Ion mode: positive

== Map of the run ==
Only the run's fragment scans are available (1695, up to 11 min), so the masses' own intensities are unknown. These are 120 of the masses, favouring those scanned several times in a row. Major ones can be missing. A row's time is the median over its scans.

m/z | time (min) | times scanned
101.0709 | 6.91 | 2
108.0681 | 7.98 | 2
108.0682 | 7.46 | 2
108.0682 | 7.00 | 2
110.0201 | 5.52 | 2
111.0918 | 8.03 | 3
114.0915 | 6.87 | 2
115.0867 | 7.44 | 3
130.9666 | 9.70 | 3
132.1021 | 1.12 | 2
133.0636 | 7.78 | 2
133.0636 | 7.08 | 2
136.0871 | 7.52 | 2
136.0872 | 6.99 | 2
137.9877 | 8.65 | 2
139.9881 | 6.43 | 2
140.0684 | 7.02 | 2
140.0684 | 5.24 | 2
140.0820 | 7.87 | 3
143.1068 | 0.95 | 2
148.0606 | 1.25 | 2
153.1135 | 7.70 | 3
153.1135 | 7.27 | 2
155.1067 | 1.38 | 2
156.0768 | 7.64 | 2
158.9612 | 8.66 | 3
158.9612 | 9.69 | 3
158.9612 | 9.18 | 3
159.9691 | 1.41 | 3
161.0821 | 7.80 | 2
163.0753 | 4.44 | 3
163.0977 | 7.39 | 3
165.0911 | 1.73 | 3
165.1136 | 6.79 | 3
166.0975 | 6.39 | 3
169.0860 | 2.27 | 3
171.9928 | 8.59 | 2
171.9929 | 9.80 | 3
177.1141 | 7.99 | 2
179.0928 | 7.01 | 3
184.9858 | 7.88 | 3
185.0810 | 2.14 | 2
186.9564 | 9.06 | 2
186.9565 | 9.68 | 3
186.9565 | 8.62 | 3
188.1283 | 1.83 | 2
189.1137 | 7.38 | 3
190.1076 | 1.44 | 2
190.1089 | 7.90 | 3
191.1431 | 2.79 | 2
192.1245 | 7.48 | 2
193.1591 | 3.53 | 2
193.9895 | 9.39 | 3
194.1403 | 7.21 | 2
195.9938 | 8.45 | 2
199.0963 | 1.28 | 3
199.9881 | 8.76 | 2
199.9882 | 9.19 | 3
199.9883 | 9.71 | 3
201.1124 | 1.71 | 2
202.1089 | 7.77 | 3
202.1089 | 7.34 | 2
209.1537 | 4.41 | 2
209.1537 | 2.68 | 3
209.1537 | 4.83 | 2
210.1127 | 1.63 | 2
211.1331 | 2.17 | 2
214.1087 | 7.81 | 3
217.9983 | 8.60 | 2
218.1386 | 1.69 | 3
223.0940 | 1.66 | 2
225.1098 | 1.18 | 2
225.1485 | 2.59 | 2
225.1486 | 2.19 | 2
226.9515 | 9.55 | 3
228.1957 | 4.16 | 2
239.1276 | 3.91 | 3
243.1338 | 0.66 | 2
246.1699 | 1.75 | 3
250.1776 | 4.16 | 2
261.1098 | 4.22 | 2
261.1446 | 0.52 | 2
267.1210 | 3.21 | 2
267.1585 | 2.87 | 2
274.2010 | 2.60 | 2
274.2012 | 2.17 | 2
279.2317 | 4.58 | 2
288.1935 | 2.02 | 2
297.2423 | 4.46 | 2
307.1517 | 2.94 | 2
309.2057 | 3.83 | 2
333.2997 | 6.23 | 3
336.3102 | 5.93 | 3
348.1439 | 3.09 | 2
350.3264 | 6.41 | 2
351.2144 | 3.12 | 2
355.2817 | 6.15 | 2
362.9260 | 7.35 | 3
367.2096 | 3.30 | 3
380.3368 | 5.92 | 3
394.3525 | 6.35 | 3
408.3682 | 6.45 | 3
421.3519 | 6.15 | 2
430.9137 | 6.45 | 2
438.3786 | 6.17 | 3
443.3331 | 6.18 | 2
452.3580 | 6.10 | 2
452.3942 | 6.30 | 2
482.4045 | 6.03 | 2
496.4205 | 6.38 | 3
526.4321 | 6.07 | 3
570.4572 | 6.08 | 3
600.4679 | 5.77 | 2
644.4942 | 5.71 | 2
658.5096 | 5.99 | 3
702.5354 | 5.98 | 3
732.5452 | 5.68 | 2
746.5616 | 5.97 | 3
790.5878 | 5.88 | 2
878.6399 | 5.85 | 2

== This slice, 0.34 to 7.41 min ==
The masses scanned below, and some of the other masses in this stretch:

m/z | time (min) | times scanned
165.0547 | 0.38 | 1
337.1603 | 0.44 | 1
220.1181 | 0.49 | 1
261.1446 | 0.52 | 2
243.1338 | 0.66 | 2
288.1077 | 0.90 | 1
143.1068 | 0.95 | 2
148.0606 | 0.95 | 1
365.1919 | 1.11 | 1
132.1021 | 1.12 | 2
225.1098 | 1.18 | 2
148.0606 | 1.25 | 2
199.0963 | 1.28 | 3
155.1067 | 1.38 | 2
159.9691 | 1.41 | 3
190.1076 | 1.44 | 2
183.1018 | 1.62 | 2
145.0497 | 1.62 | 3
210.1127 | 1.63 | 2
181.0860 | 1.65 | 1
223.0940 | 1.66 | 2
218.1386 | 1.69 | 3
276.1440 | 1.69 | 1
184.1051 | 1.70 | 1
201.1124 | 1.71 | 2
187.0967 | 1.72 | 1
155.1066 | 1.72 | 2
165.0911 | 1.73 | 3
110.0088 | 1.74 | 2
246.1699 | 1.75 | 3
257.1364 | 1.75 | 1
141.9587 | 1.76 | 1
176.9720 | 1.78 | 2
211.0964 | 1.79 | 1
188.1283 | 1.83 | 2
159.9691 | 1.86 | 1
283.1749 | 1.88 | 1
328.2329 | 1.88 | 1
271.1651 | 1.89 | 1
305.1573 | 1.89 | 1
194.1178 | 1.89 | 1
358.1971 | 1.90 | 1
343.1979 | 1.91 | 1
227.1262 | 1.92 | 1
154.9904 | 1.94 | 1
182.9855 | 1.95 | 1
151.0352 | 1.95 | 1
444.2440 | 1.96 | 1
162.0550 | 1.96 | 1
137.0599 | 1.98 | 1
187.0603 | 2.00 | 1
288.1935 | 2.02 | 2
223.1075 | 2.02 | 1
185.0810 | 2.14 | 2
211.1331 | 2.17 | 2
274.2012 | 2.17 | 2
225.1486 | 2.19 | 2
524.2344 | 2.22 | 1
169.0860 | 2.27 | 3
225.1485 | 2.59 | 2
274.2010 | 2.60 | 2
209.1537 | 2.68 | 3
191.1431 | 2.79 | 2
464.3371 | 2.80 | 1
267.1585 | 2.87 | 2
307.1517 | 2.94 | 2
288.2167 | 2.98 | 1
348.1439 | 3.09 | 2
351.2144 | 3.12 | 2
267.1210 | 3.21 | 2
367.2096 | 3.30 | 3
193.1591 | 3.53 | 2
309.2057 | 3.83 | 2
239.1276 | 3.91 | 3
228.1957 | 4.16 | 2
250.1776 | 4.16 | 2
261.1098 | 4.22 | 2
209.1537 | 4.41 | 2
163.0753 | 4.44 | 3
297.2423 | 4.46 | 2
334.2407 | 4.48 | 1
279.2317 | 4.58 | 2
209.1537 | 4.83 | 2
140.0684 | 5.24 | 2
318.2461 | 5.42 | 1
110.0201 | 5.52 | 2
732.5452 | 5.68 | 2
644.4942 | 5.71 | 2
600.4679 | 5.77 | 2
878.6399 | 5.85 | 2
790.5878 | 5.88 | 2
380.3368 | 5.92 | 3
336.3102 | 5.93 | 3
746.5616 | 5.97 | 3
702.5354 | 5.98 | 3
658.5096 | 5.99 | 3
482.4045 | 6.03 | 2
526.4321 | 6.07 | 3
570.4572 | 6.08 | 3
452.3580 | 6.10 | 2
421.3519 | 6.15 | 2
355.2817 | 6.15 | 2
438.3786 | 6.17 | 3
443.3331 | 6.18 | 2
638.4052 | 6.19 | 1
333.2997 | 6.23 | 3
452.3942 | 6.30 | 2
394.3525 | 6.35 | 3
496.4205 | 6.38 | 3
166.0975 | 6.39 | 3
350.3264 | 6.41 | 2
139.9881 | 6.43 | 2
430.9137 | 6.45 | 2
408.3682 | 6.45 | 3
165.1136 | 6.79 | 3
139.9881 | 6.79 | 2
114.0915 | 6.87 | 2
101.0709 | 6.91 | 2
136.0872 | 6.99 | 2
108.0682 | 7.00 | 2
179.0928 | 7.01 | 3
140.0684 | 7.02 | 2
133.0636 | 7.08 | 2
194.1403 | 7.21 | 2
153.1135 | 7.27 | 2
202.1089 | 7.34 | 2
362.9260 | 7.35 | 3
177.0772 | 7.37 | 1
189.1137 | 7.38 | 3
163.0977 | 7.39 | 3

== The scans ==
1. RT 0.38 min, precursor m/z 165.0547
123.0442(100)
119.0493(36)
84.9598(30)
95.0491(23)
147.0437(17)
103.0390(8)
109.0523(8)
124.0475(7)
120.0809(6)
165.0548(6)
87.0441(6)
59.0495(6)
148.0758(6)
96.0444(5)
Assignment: Composition C9H9O3+; not identified further. Confidence 1.00.
Peaks:
165.0548 precursor
147.0437 C9H7O2+ (loss of H2O)
123.0442 C7H7O2+ (loss of C2H2O)
119.0493 C8H7O+ (loss of CH2O2)
95.0491 C6H7O+ (loss of C3H2O2)

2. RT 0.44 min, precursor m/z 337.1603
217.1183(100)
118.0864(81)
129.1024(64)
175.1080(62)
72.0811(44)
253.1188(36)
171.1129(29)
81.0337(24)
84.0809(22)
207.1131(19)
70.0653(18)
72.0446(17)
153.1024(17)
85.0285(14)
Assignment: Ion C13H25N2O8+, likely [M+H]+ of C13H24N2O8; structure open. Confidence 0.97. Class: Carboxylic acids and derivatives.
Peaks:
253.1188 C12H17N2O4+
217.1183 C9H17N2O4+ (loss of C4H8O4)
207.1131 C11H15N2O2+
175.1080 C7H15N2O3+ (loss of C6H10O5)
171.1129 C8H15N2O2+ (loss of C5H10O6)
153.1024 C8H13N2O+ (loss of C5H12O7)
129.1024 C6H13N2O+
118.0864 C5H12NO2+
85.0285 C4H5O2+
84.0809 C5H10N+
81.0337 C5H5O+
72.0811 C4H10N+
72.0446 C3H6NO+
70.0653 C4H8N+
Ranked candidates for C13H24N2O8 [M+H]+:
CC(C)C(NC(=O)CNC1OC(CO)C(O)C(O)C1O)C(=O)O (in silico), p=0.08
CC(C)C(NC(=O)CNC(C=O)C(O)C(O)C(O)CO)C(=O)O (in silico), p=0.03
CC(C)C(NC(=O)CNC1C(O)OC(CO)C(O)C1O)C(=O)O (in silico), p=0.03
not listed, p=0.86

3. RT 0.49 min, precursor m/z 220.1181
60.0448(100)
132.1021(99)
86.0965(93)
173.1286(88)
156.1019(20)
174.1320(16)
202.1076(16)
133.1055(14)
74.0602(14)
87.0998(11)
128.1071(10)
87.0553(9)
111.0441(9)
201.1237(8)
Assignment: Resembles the [M+H]+ spectrum of Ser-Ile (CCC(C)C(NC(=O)C(N)CO)C(=O)O, m/z 219.1339); the precursor differs by +O -HN. That gives C9H17NO5 ([M+H]+). Reads as NH replaced by O (such as amide to acid). Treat the relationship as a lead only.
Peaks:
202.1076 C9H16NO4+ (loss of H2O)
156.1019 C8H14NO2+ (loss of CH2O2 + H2O)
132.1021 C6H14NO2+ (loss of C3H4O3)
128.1071 C7H14NO+ (loss of C2H4O4)
86.0965 C5H12N+ (loss of C4H6O5)
74.0602 C3H8NO+ (loss of C6H10O4)
60.0448 C2H6NO+ (loss of C7H12O4)

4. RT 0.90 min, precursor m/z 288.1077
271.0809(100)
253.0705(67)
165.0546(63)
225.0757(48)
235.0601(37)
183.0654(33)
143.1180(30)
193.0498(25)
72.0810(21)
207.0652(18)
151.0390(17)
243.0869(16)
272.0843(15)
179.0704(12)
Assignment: Composition C12H18NO7+; not identified further. Confidence 0.99.
Peaks:
271.0809 C12H15O7+ (loss of NH3)
253.0705 C12H13O6+ (loss of H2O + NH3)
243.0869 C11H15O6+ (loss of CH3NO)
235.0601 C12H11O5+ (loss of 2 H2O + NH3)
225.0757 C11H13O5+ (loss of CH5NO2)
207.0652 C11H11O4+
193.0498 C10H9O4+
183.0654 C9H11O4+ (loss of C3H7NO3)
179.0704 C10H11O3+ (loss of C2H7NO4)
165.0546 C9H9O3+ (loss of C3H9NO4)
151.0390 C8H7O3+ (loss of C4H11NO4)

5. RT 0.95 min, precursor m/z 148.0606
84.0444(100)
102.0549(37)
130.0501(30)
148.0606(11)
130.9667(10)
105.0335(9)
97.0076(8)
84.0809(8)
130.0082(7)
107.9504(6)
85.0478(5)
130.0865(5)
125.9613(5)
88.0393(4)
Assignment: Composition C5H10NO4+; not identified further. May be an in-source fragment. Confidence 1.00.
Peaks:
148.0606 precursor
130.0501 C5H8NO3+ (loss of H2O)
102.0549 C4H8NO2+ (loss of CH2O2)
88.0393 C3H6NO2+ (loss of C2H4O2)
84.0444 C4H6NO+ (loss of CH2O2 + H2O)

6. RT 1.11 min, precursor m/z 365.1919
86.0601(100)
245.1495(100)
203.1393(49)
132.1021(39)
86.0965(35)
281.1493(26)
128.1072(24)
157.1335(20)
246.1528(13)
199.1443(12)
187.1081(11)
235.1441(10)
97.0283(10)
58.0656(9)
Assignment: Ion C15H29N2O8+, likely [M+H]+ of C15H28N2O8; structure open. Confidence 0.93. Class: Carboxylic acids and derivatives.
Peaks:
281.1493 C14H21N2O4+
245.1495 C11H21N2O4+ (loss of C4H8O4)
235.1441 C13H19N2O2+
203.1393 C9H19N2O3+ (loss of C6H10O5)
199.1443 C10H19N2O2+ (loss of C5H10O6)
187.1081 C8H15N2O3+ (loss of C7H14O5)
157.1335 C8H17N2O+
132.1021 C6H14NO2+
128.1072 C7H14NO+
97.0283 C5H5O2+
86.0965 C5H12N+
86.0601 C4H8NO+
58.0656 C3H8N+

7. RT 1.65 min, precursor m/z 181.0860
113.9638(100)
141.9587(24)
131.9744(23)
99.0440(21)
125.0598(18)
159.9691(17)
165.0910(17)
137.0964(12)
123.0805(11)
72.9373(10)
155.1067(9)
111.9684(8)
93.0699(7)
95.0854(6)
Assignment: Composition C10H13O3+; not identified further. Much of the strong signal is not assigned to this ion.

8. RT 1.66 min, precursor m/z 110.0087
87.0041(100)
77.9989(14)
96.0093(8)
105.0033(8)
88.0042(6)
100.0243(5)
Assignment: Probably not a sample metabolite as such: magnesium adduct ion, MgC3H4NO2+. Confidence 0.94.

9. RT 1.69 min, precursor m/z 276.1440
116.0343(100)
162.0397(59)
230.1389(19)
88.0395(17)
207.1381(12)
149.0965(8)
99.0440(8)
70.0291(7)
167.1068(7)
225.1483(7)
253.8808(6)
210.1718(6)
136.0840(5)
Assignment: Ion C12H22NO6+, likely [M+H]+ of C12H21NO6; structure open. Confidence 0.88.
Peaks:
230.1389 C11H20NO4+ (loss of CH2O2)
167.1068 C10H15O2+ (loss of C2H7NO4)
162.0397 C5H8NO5+ (loss of C7H14O)
149.0965 C10H13O+
116.0343 C4H6NO3+ (loss of C8H16O3)
99.0440 C5H7O2+ (loss of C7H15NO4)
88.0395 C3H6NO2+ (loss of C9H16O4)
70.0291 C3H4NO+

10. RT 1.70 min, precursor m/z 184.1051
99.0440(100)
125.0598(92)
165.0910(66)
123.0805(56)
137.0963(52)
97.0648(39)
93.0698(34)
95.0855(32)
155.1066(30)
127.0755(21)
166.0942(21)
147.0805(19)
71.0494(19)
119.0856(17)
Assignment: Ion C10H15O3+, likely [M+H]+ of C10H14O3; structure open. What was isolated is the M+1 isotope of that ion. Confidence 0.77.

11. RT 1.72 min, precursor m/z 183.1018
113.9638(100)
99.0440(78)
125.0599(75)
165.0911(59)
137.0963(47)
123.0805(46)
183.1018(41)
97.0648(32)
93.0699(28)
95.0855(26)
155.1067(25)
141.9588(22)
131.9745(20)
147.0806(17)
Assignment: Ion C10H15O3+, likely [M+H]+ of C10H14O3; structure open. Confidence 0.85.
Peaks:
183.1018 precursor
165.0911 C10H13O2+ (loss of H2O)
155.1067 C9H15O2+ (loss of CO)
147.0806 C10H11O+ (loss of 2 H2O)
137.0963 C9H13O+ (loss of CH2O2)
125.0599 C7H9O2+ (loss of C3H6O)
123.0805 C8H11O+ (loss of C2H4O2)
99.0440 C5H7O2+ (loss of C5H8O)
97.0648 C6H9O+ (loss of C4H6O2)
95.0855 C7H11+ (loss of C3H4O3)
93.0699 C7H9+ (loss of C3H6O3)

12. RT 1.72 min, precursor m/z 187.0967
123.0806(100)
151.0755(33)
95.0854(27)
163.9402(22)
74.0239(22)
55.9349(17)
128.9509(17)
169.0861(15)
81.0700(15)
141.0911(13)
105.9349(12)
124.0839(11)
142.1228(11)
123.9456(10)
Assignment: Ion C9H15O4+, likely [M+H]+ of C9H14O4; structure open. This scan alone may not settle the call. Confidence 0.81.
Peaks:
169.0861 C9H13O3+ (loss of H2O)
151.0755 C9H11O2+ (loss of 2 H2O)
141.0911 C8H13O2+ (loss of CH2O2)
123.0806 C8H11O+ (loss of CH2O2 + H2O)
95.0854 C7H11+ (loss of C2H4O4)
81.0700 C6H9+ (loss of C3H6O4)

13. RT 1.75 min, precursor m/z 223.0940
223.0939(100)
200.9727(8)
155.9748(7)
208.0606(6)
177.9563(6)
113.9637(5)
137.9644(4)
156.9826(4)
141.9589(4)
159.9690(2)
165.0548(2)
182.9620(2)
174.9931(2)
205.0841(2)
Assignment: Composition C10H16NaO4+; not identified further. Another ion of the same compound would help confirm this.

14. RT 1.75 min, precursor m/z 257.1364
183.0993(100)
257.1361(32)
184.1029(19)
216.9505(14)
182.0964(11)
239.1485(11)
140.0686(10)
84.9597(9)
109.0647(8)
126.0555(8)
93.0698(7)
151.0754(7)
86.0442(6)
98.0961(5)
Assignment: Ion C11H22NaO5+, likely [M+Na]+ of C11H22O5; structure open. This scan alone may not settle the call. Confidence 0.77.
Peaks:
257.1361 precursor
183.0993 C8H16NaO3+ (loss of C3H6O2)
151.0754 C9H11O2+
109.0647 C7H9O+
93.0698 C7H9+

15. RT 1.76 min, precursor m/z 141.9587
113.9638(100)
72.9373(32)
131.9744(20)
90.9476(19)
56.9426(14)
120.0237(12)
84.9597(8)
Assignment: Likely inorganic or metal-containing ion. Confidence 0.80.

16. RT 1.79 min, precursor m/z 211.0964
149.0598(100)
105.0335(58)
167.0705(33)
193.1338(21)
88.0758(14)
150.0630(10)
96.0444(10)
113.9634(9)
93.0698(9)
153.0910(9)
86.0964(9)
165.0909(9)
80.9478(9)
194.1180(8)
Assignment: Ion C11H15O4+, likely [M+H]+ of C11H14O4; structure open. Confidence 0.81.
Peaks:
167.0705 C9H11O3+ (loss of C2H4O)
165.0909 C10H13O2+ (loss of CH2O2)
153.0910 C9H13O2+ (loss of C2H2O2)
149.0598 C9H9O2+ (loss of C2H6O2)
105.0335 C7H5O+ (loss of C4H10O3)
93.0698 C7H9+ (loss of C4H6O4)
Ranked candidates for C11H14O4 [M+H]+:
2-(2-Hydroxyethoxy)ethyl benzoate, O=C(OCCOCCO)c1ccccc1, p=0.28
not listed, p=0.72

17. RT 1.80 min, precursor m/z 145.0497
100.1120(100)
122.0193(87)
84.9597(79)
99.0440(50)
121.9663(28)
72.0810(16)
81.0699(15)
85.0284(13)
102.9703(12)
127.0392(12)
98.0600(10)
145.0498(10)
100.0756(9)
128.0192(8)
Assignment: Composition C6H9O4+; not identified further. Much of the strong signal is not assigned to this ion.

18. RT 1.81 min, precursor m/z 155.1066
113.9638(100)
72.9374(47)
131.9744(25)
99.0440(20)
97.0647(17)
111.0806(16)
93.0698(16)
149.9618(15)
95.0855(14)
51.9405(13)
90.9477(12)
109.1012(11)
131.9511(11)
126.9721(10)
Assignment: Composition C9H15O2+; not identified further. May be an in-source fragment. Much of the strong signal is not assigned to this ion.

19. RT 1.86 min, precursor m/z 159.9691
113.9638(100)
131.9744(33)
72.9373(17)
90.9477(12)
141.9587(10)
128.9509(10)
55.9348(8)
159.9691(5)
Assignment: Likely inorganic or metal-containing ion. Confidence 0.80.

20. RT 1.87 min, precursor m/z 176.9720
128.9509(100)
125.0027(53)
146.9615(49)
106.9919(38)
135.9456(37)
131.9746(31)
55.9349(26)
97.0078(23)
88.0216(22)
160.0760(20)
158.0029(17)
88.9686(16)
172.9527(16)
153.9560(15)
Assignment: Likely inorganic or metal-containing ion. Confidence 0.80.

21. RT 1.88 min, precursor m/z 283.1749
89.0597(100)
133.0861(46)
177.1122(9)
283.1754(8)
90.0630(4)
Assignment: Level 2: Hexaethylene glycol | C12H26O7 | [M+H]+ | OCCOCCOCCOCCOCCOCCO.
Peaks:
283.1754 precursor
177.1122 C8H17O4+ (*CCOCCOCCOCCO)
133.0861 C6H13O3+ (*CCOCCOCCO)
89.0597 C4H9O2+ (*CCOCCO)

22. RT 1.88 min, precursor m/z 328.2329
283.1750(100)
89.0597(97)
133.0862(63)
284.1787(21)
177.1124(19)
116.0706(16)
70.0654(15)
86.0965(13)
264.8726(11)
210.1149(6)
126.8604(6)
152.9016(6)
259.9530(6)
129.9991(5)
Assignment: Tentatively CCOCCOCCOCCOCCOCCOCCO (C14H30O7, [M+NH4]+). Confidence 0.60. Class: Organooxygen compounds.
Peaks:
283.1750 C12H27O7+ (loss of C2H7N)
177.1124 C8H17O4+
133.0862 C6H13O3+
89.0597 C4H9O2+
Ranked candidates for C14H30O7 [M+NH4]+:
CCOCCOCCOCCOCCOCCOCCO, p=0.60
not listed, p=0.40

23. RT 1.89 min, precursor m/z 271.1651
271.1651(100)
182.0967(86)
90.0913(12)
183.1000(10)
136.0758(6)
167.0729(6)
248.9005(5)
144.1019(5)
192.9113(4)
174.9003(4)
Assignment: Best ion formula, uncertain: C13H23N2O4+. This scan alone may not settle the call. Confidence 0.71.
Peaks:
271.1651 precursor
182.0967 C13H12N+
144.1019 C7H14NO2+ (loss of C6H9NO2)
136.0758 C8H10NO+ (loss of C5H13NO3)
90.0913 C4H12NO+ (loss of C9H11NO3)

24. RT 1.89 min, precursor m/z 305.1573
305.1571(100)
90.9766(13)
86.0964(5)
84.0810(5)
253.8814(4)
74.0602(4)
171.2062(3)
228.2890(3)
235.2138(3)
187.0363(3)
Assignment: Comes out with scan 21, and together they fit one molecule, C12H26O7, as [M+H]+ there and [M+Na]+ here. Without that clue: Fragments with one fitting formula: 86.0964 C5H12N+, 84.0810 C5H10N+, 74.0602 C3H8NO+. Often a marker: 86.0964 (leucine or isoleucine immonium), 84.0810 (lysine or pipecolate immonium); isomers are possible. No formula scored well. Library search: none.

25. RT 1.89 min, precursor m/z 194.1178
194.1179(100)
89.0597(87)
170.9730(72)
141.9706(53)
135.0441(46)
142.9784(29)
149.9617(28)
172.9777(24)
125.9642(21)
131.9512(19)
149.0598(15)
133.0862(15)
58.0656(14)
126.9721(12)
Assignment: Composition C11H16NO2+; not identified further. This scan alone may not settle the call. Much of the strong signal is not assigned to this ion.

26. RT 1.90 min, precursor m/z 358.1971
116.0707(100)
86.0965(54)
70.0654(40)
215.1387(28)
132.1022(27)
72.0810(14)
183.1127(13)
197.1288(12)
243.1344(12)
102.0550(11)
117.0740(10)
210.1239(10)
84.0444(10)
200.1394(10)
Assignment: [M+H]+ of C16H27N3O6; a weak lead is Glu-Ile-Pro, CCC(C)C(NC(=O)C(N)CCC(=O)O)C(=O)N1CCCC1C(=O)O or something close to it. Confidence 0.51. Class: Carboxylic acids and derivatives.
Peaks:
243.1344 C11H19N2O4+ (loss of C5H9NO2)
215.1387 C10H19N2O3+ (loss of C6H9NO3)
210.1239 C10H16N3O2+ (loss of C6H12O4)
200.1394 C9H18N3O2+ (loss of C7H10O4)
197.1288 C10H17N2O2+ (loss of C6H11NO4)
183.1127 C9H15N2O2+ (loss of C7H13NO4)
132.1022 C6H14NO2+
116.0707 C5H10NO2+
102.0550 C4H8NO2+
86.0965 C5H12N+
84.0444 C4H6NO+
72.0810 C4H10N+
70.0654 C4H8N+
Ranked candidates for C16H27N3O6 [M+H]+:
Glu-Ile-Pro, CCC(C)C(NC(=O)C(N)CCC(=O)O)C(=O)N1CCCC1C(=O)O, p=0.24
Glu-Leu-Pro, CC(C)CC(NC(=O)C(N)CCC(=O)O)C(=O)N1CCCC1C(=O)O, p=0.11
not listed, p=0.65

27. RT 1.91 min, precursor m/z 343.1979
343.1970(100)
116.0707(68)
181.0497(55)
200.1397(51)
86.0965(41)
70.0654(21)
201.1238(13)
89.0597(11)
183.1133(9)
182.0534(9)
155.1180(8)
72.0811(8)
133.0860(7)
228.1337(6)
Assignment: Ion C15H27N4O5+, likely [M+H]+ of C15H26N4O5; structure open. Confidence 0.83.
Peaks:
343.1970 precursor
228.1337 C10H18N3O3+ (loss of C5H9NO2)
201.1238 C9H17N2O3+ (loss of C6H10N2O2)
200.1397 C9H18N3O2+ (loss of C6H9NO3)
183.1133 C9H15N2O2+ (loss of C6H12N2O3)
181.0497 C9H9O4+ (loss of C6H18N4O)
155.1180 C8H15N2O+ (loss of C7H12N2O4)
133.0860 C6H13O3+
116.0707 C5H10NO2+
89.0597 C4H9O2+
86.0965 C5H12N+
72.0811 C4H10N+
70.0654 C4H8N+

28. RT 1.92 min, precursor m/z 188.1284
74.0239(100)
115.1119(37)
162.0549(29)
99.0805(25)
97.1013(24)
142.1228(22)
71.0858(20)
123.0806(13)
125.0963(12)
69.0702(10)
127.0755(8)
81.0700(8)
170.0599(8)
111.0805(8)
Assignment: [M+H]+ of C9H17NO3; a weak lead is 2-amino-4-oxononanoic acid, CCCCCC(=O)CC(N)C(=O)O or something close to it. Confidence 0.51.
Peaks:
142.1228 C8H16NO+ (loss of CH2O2)
127.0755 C7H11O2+ (loss of C2H7NO)
125.0963 C8H13O+ (loss of CH5NO2)
123.0806 C8H11O+
115.1119 C7H15O+ (loss of C2H3NO2)
111.0805 C7H11O+ (loss of C2H7NO2)
99.0805 C6H11O+ (loss of C3H7NO2)
97.1013 C7H13+ (loss of C2H5NO3)
81.0700 C6H9+ (loss of C3H9NO3)
74.0239 C2H4NO2+ (loss of C7H14O)
71.0858 C5H11+ (loss of C4H7NO3)
69.0702 C5H9+ (loss of C4H9NO3)
Ranked candidates for C9H17NO3 [M+H]+:
2-amino-4-oxononanoic acid, CCCCCC(=O)CC(N)C(=O)O, p=0.41
not listed, p=0.59

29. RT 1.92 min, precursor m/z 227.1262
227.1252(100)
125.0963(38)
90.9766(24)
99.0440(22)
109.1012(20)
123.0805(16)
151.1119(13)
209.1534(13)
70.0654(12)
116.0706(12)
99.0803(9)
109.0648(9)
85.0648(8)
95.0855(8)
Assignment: Fragments with one fitting formula: 151.1119 C10H15O+, 125.0963 C8H13O+, 123.0805 C8H11O+, 109.1012 C8H13+, 109.0648 C7H9O+, 99.0803 C6H11O+, 99.0440 C5H7O2+, 95.0855 C7H11+, 85.0648 C5H9O+, 70.0654 C4H8N+. Often a marker: 70.0654 (proline immonium); isomers are possible. No formula scored well. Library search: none.

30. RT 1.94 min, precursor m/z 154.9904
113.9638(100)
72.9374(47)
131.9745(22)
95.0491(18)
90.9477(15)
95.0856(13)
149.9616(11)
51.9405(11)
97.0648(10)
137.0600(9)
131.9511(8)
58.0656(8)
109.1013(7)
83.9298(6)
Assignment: Probably not a sample metabolite as such: iron adduct ion, FeC4H7N2O+. Confidence 0.89.

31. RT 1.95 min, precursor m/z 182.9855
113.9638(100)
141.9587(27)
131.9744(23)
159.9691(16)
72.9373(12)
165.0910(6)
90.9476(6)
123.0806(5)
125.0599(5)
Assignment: Likely inorganic or metal-containing ion. Confidence 0.80.

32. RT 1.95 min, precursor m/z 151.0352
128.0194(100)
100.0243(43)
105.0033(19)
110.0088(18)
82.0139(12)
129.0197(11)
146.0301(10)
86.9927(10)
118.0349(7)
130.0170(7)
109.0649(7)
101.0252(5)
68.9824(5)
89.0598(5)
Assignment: Probably not a sample metabolite as such: magnesium adduct ion, MgC5H7N2O2+. Confidence 0.79.

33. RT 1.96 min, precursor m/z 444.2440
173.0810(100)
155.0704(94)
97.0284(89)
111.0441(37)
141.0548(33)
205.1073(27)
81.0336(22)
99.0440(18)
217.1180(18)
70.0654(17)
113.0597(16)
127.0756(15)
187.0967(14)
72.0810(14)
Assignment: Ion C18H38NO11+, likely [M+NH4]+ of C18H34O11; structure open. Confidence 0.94.
Peaks:
205.1073 C9H17O5+
187.0967 C9H15O4+
173.0810 C8H13O4+
155.0704 C8H11O3+
141.0548 C7H9O3+
127.0756 C7H11O2+
113.0597 C6H9O2+
111.0441 C6H7O2+
99.0440 C5H7O2+
97.0284 C5H5O2+
81.0336 C5H5O+
Ranked candidates for C18H34O11 [M+NH4]+:
COCC1OC(OC2C(COC)OC(O)C(OC)C2OC)C(OC)C(OC)C1O, p=0.27
COCC1OC(OC2C(CO)OC(O)C(OC)C2OC)C(OC)C(OC)C1OC, p=0.06
not listed, p=0.67

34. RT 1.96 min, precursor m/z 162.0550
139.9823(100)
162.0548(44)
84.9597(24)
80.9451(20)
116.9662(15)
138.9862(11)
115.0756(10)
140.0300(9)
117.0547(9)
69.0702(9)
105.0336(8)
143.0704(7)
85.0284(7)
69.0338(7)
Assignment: Best ion formula, uncertain: C9H8NO2+. May be an in-source fragment. Much of the strong signal is not assigned to this ion.

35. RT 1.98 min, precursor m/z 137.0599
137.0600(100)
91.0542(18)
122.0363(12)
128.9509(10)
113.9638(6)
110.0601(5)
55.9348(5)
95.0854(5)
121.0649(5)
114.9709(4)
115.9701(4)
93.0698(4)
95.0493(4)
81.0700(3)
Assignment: Ion C8H9O2+, likely [M+H]+ of C8H8O2; structure open.

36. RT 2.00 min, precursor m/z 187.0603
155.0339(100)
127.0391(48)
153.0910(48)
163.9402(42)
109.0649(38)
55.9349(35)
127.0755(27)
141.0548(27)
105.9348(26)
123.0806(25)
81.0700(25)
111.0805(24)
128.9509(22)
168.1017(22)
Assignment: Ion C8H11O5+, likely [M+H]+ of C8H10O5; structure open. Much of the strong signal is not assigned to this ion.

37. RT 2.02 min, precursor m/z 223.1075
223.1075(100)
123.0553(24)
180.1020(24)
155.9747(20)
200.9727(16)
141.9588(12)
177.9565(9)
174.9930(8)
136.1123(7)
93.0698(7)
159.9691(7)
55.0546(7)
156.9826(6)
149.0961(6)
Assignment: Ion C11H15N2O3+, likely [M]+ of C11H15N2O3; structure open. Confidence 0.86.
Peaks:
223.1075 precursor
180.1020 C10H14NO2+ (loss of HNCO)
149.0961 C10H13O+ (loss of CH2N2O2)
136.1123 C9H14N+ (loss of C2HNO3)
123.0553 C6H7N2O+ (loss of C5H8O2)
93.0698 C7H9+ (loss of C4H6N2O3)
55.0546 C4H7+ (loss of C7H8N2O3)
Ranked candidates for C11H15N2O3 [M]+:
5-(3-carbamoylpyridin-1-ium-1-yl)pentanoic acid, NC(=O)c1ccc[n+](CCCCC(=O)O)c1, p=0.51
5-(4-carbamoylpyridin-1-ium-1-yl)pentanoic acid, NC(=O)c1cc[n+](CCCCC(=O)O)cc1, p=0.06
not listed, p=0.43

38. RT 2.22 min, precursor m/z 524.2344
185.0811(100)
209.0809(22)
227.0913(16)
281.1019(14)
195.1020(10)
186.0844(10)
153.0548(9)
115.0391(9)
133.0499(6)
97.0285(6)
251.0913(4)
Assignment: Level 3: related to the [M+NH4]+ ion of Kelampayoside A, COc1cc(OC2OC(COC3OCC(O)(CO)C3O)C(O)C(O)C2O)cc(OC)c1OC, with +C2H4 (+28.0313 Da). Likely C22H34O13, observed as [M+NH4]+. The scaffold is a hypothesis.
Peaks:
281.1019 C14H17O6+
251.0913 C13H15O5+
227.0913 C11H15O5+
209.0809 C11H13O4+
195.1020 C11H15O3+
185.0811 C9H13O4+
153.0548 C8H9O3+
133.0499 C5H9O4+
115.0391 C5H7O3+
97.0285 C5H5O2+

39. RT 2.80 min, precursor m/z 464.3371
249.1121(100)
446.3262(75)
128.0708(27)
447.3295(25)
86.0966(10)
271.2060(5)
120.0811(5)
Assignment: Best ion formula, uncertain: C27H46NO5+. Confidence 0.88. Class: Steroids and steroid derivatives.
Peaks:
446.3262 C27H44NO4+ (loss of H2O)
271.2060 C19H27O+ (loss of C8H19NO4)
249.1121 C14H17O4+
128.0708 C6H10NO2+
120.0811 C8H10N+
86.0966 C5H12N+
Ranked candidates for C27H45NO5 [M+H]+:
CC1CCC2N(C1)CC1C(C(O)CC3(O)C1CC1C3CC(O)C3CC(O)CCC31C)C2(C)O, p=0.19
not listed, p=0.81

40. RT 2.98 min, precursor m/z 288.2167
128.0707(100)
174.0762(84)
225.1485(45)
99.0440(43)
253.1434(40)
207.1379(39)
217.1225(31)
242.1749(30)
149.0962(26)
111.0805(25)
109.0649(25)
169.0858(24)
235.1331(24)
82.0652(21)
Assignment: Composition C15H30NO4+; not identified further. Confidence 0.95.
Peaks:
242.1749 C13H24NO3+ (loss of C2H6O)
225.1485 C13H21O3+
207.1379 C13H19O2+
174.0762 C7H12NO4+ (loss of C8H18)
149.0962 C10H13O+
111.0805 C7H11O+ (loss of C8H19NO3)
109.0649 C7H9O+
99.0440 C5H7O2+ (loss of C10H23NO2)

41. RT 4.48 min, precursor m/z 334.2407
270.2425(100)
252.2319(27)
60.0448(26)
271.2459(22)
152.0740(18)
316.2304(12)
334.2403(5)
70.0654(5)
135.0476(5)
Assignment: Ion C17H36NO3S+, likely [M+H]+ of C17H35NO3S; structure open. Confidence 0.95.
Peaks:
334.2403 precursor
316.2304 C17H34NO2S+ (loss of H2O)
270.2425 C16H32NO2+ (loss of CH4OS)
252.2319 C16H30NO+
152.0740 C5H14NO2S+ (loss of C12H22O)
135.0476 C5H11O2S+ (loss of C12H25NO)
70.0654 C4H8N+
60.0448 C2H6NO+
Ranked candidates for C17H35NO3S [M+H]+:
CCCCCCCCCCCC(=O)NC(CO)CCS(C)=O (in silico), p=0.19
not listed, p=0.81

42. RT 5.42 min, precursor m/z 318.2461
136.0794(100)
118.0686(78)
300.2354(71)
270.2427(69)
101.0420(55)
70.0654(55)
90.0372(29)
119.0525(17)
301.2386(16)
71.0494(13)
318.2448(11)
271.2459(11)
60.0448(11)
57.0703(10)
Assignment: Ion C17H36NO2S+, likely [M+H]+ of C17H35NO2S; structure open. Confidence 0.99.
Peaks:
318.2448 precursor
300.2354 C17H34NOS+ (loss of H2O)
270.2427 C16H32NO2+ (loss of CH4S)
136.0794 C5H14NOS+ (loss of C12H22O)
119.0525 C5H11OS+ (loss of C12H25NO)
118.0686 C5H12NS+
101.0420 C5H9S+
90.0372 C3H8NS+
71.0494 C4H7O+
70.0654 C4H8N+
60.0448 C2H6NO+
57.0703 C4H9+
Ranked candidates for C17H35NO2S [M+H]+:
N-(1-hydroxy-4-methylsulfanylbutan-2-yl)dodecanamide, CCCCCCCCCCCC(=O)NC(CO)CCSC, p=0.23
not listed, p=0.77

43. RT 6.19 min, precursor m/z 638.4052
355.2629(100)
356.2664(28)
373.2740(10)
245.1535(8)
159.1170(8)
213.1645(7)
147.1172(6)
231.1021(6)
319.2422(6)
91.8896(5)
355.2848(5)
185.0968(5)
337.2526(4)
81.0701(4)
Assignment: Ion C38H56NO7+, likely [M+NH4]+ of C38H52O7; structure open. Confidence 0.92.
Peaks:
373.2740 C24H37O3+
355.2848 C21H39O4+
355.2629 C24H35O2+
337.2526 C24H33O+
319.2422 C24H31+
245.1535 C16H21O2+
231.1021 C14H15O3+
213.1645 C16H21+
185.0968 C13H13O+
159.1170 C12H15+
147.1172 C11H15+
81.0701 C6H9+
Ranked candidates for C38H52O7 [M+NH4]+:
COc1ccc2cc(C(C)C(=O)OC3CCC4(C)C(C3)CC(O)C3C4CC(O)C4(C)C(C(C)CCC(=O)O)CCC34)ccc2c1 (in silico), p=0.19
not listed, p=0.81

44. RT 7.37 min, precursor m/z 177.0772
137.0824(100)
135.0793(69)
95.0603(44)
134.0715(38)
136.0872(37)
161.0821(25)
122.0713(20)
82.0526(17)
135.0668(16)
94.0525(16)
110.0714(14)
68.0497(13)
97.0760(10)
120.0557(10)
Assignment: Best ion formula, uncertain: C8H9N4O+. Confidence 0.85.
Peaks:
135.0793 C7H9N3+•
135.0668 C6H7N4+ (loss of C2H2O)
134.0715 C7H8N3+ (loss of HNCO)
122.0713 C6H8N3+ (loss of C2HNO)
120.0557 C6H6N3+ (loss of C2H3NO)
110.0714 C5H8N3+ (loss of C3HNO)
95.0603 C5H7N2+ (loss of C3H2N2O)
94.0525 C5H6N2+•
68.0497 C4H6N+ (loss of C4H3N3O)

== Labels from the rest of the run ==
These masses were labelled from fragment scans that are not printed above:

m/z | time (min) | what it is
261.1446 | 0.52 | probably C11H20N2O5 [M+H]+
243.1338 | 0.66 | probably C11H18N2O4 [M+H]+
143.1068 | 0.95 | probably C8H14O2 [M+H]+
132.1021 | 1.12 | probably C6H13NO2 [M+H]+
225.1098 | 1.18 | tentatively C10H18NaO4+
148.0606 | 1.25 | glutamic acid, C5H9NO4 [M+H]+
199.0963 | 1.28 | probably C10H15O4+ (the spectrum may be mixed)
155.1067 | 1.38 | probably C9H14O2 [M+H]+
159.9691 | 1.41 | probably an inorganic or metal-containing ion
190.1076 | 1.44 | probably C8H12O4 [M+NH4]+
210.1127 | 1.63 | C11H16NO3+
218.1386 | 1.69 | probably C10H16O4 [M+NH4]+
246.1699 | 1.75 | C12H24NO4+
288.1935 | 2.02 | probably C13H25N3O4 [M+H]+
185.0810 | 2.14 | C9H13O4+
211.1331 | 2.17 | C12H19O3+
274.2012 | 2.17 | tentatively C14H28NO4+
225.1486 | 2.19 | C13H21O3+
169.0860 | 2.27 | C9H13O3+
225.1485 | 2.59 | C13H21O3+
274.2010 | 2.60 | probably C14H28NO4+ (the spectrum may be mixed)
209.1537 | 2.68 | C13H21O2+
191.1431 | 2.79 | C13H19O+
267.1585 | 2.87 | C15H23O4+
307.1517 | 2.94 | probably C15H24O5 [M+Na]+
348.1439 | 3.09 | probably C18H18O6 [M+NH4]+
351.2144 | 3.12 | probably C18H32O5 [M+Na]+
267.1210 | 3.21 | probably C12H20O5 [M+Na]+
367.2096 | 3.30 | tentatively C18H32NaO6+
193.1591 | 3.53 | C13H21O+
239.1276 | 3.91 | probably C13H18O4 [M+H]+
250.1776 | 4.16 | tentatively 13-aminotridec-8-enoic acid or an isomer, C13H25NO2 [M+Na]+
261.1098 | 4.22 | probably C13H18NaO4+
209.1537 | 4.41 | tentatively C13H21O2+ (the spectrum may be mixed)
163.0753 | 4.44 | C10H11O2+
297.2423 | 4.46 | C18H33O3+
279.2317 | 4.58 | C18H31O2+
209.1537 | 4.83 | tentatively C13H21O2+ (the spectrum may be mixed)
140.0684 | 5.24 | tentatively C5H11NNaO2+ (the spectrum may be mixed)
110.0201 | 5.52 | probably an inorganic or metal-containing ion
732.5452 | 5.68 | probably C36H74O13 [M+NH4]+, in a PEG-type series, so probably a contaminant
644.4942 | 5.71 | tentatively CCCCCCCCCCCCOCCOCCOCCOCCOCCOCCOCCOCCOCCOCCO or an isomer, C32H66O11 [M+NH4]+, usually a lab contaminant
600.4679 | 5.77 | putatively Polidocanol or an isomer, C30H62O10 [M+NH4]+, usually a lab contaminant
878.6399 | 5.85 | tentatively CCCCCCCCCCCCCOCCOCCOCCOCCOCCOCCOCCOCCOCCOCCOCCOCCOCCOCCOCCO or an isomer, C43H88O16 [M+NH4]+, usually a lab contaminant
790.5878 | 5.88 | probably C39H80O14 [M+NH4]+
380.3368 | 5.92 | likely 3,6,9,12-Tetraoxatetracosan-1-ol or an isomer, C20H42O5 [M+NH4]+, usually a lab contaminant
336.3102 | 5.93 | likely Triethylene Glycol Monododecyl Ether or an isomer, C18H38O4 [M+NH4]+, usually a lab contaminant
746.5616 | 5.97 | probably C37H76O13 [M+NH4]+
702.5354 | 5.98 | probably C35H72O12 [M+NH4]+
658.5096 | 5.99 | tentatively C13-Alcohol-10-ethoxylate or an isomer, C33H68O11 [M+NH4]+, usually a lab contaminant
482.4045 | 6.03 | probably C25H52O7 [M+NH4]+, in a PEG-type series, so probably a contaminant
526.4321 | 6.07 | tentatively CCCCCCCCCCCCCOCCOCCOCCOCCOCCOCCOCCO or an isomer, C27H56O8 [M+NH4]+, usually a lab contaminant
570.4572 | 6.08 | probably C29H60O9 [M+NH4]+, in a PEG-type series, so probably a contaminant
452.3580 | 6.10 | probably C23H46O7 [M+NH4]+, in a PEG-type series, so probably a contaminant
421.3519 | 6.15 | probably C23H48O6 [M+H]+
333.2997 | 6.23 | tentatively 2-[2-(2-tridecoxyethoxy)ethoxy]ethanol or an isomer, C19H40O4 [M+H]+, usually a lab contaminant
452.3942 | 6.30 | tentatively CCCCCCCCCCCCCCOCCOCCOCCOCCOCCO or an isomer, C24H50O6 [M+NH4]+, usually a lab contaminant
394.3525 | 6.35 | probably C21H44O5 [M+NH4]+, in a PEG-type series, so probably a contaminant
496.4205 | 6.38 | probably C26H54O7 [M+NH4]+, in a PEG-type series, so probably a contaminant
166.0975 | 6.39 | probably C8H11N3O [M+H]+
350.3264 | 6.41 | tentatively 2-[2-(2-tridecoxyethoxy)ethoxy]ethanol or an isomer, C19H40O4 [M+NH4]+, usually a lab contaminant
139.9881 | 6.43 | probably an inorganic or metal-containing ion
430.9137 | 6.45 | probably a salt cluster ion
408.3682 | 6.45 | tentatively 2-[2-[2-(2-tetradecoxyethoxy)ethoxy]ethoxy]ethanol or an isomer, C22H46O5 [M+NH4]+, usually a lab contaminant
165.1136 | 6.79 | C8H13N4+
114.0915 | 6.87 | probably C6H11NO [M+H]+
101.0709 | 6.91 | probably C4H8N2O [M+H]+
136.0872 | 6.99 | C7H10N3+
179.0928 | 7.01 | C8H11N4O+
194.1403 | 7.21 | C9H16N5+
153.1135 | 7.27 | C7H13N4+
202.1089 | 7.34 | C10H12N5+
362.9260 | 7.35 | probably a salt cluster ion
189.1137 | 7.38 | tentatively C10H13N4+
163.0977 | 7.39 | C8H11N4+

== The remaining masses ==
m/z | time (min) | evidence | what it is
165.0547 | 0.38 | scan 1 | C9H9O3+
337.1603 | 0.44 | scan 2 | probably C13H24N2O8 [M+H]+
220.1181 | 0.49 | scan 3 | probably C9H17NO5 [M+H]+
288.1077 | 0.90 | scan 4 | C12H18NO7+
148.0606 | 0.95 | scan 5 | C5H10NO4+
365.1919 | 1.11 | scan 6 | probably C15H28N2O8 [M+H]+
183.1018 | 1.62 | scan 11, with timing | probably [M+H-H2O]+ of the molecule that gives 218.1386 (C10H16O4)
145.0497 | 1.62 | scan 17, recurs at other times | probably C6H9O4+ (the spectrum may be mixed) (perhaps background, or a peak's tail)
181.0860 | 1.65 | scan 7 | probably C10H13O3+ (the spectrum may be mixed)
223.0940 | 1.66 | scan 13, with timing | probably [M+Na]+ of the molecule that gives 218.1386 (C10H16O4)
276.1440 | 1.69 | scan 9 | probably C12H21NO6 [M+H]+
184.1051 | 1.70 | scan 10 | perhaps an isotope peak of C10H15O3+
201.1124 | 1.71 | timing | probably [M+H]+ of the molecule that gives 218.1386 (C10H16O4)
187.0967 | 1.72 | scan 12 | probably C9H14O4 [M+H]+
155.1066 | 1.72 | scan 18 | probably C9H15O2+ (the spectrum may be mixed)
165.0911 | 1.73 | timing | probably [M+H-2H2O]+ of the molecule that gives 218.1386 (C10H16O4)
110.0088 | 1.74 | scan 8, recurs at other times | probably a magnesium adduct ion (perhaps background, or a peak's tail)
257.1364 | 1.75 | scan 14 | probably C11H22O5 [M+Na]+
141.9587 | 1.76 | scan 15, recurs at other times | probably an inorganic or metal-containing ion (perhaps background, or a peak's tail)
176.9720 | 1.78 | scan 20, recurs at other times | probably an inorganic or metal-containing ion (perhaps background, or a peak's tail)
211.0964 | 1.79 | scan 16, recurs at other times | probably C11H14O4 [M+H]+ (perhaps background, or a peak's tail)
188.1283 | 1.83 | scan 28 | tentatively 2-amino-4-oxononanoic acid or an isomer, C9H17NO3 [M+H]+
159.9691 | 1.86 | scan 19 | probably an inorganic or metal-containing ion
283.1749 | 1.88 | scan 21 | putatively Hexaethylene glycol, C12H26O7 [M+H]+, usually a lab contaminant
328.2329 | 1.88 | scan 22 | tentatively CCOCCOCCOCCOCCOCCOCCO, C14H30O7 [M+NH4]+, usually a lab contaminant
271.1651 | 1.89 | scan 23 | tentatively C13H23N2O4+
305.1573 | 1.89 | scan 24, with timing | probably [M+Na]+ of the molecule that gives 283.1749 (putatively Hexaethylene glycol), usually a lab contaminant
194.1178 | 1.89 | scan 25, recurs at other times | probably C11H16NO2+ (the spectrum may be mixed) (perhaps background, or a peak's tail)
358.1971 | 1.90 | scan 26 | tentatively Glu-Ile-Pro or an isomer, C16H27N3O6 [M+H]+
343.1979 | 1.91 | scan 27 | probably C15H26N4O5 [M+H]+
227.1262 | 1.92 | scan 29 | unlabelled
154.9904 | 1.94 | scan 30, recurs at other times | probably an iron adduct ion (perhaps background, or a peak's tail)
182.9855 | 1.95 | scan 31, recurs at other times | probably an inorganic or metal-containing ion (perhaps background, or a peak's tail)
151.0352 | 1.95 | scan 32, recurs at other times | probably a magnesium adduct ion (perhaps background, or a peak's tail)
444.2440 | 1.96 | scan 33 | probably C18H34O11 [M+NH4]+
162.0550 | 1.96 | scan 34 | tentatively C9H8NO2+ (the spectrum may be mixed)
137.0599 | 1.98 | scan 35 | probably C8H8O2 [M+H]+
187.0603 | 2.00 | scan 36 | probably C8H10O5 [M+H]+ (the spectrum may be mixed)
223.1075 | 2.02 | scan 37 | probably C11H15N2O3 [M]+
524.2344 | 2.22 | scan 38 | probably C22H34O13 [M+NH4]+
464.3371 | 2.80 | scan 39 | tentatively C27H46NO5+
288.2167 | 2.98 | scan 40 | C15H30NO4+
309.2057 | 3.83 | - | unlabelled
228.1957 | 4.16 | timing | probably [M+H]+ of the molecule that gives 250.1776 (tentatively 13-aminotridec-8-enoic acid or an isomer)
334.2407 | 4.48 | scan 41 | probably C17H35NO3S [M+H]+
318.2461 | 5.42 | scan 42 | probably C17H35NO2S [M+H]+
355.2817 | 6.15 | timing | probably [M+Na]+ of the molecule that gives 333.2997 (tentatively 2-[2-(2-tridecoxyethoxy)ethoxy]ethanol or an isomer), usually a lab contaminant
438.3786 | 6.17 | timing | probably [M+NH4]+ of the molecule that gives 421.3519 (C23H48O6)
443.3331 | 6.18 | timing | probably [M+Na]+ of the molecule that gives 421.3519 (C23H48O6)
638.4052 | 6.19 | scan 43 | probably C38H52O7 [M+NH4]+
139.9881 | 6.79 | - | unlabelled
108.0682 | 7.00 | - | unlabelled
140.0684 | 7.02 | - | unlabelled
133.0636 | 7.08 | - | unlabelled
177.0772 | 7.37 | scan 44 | tentatively C8H9N4O+

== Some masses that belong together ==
- At 1.69 min, 5 masses probably come from one molecule, C10H16O4: 218.1386 [M+NH4]+, 201.1124 [M+H]+, 223.0940 [M+Na]+, 183.1018 [M+H-H2O]+ and 165.0911 [M+H-2H2O]+.
- At 1.88 min, 2 masses probably come from one molecule, putatively Hexaethylene glycol (C12H26O7), usually a lab contaminant: 283.1749 [M+H]+ and 305.1573 [M+Na]+.
- At 4.16 min, 2 masses probably come from one molecule, tentatively 13-aminotridec-8-enoic acid or an isomer (C13H25NO2): 250.1776 [M+Na]+ and 228.1957 [M+H]+.
- At 6.15 min, 3 masses probably come from one molecule, C23H48O6: 421.3519 [M+H]+, 443.3331 [M+Na]+ and 438.3786 [M+NH4]+.
- At 6.23 min, 2 masses probably come from one molecule, tentatively 2-[2-(2-tridecoxyethoxy)ethoxy]ethanol or an isomer (C19H40O4), usually a lab contaminant: 333.2997 [M+H]+ and 355.2817 [M+Na]+.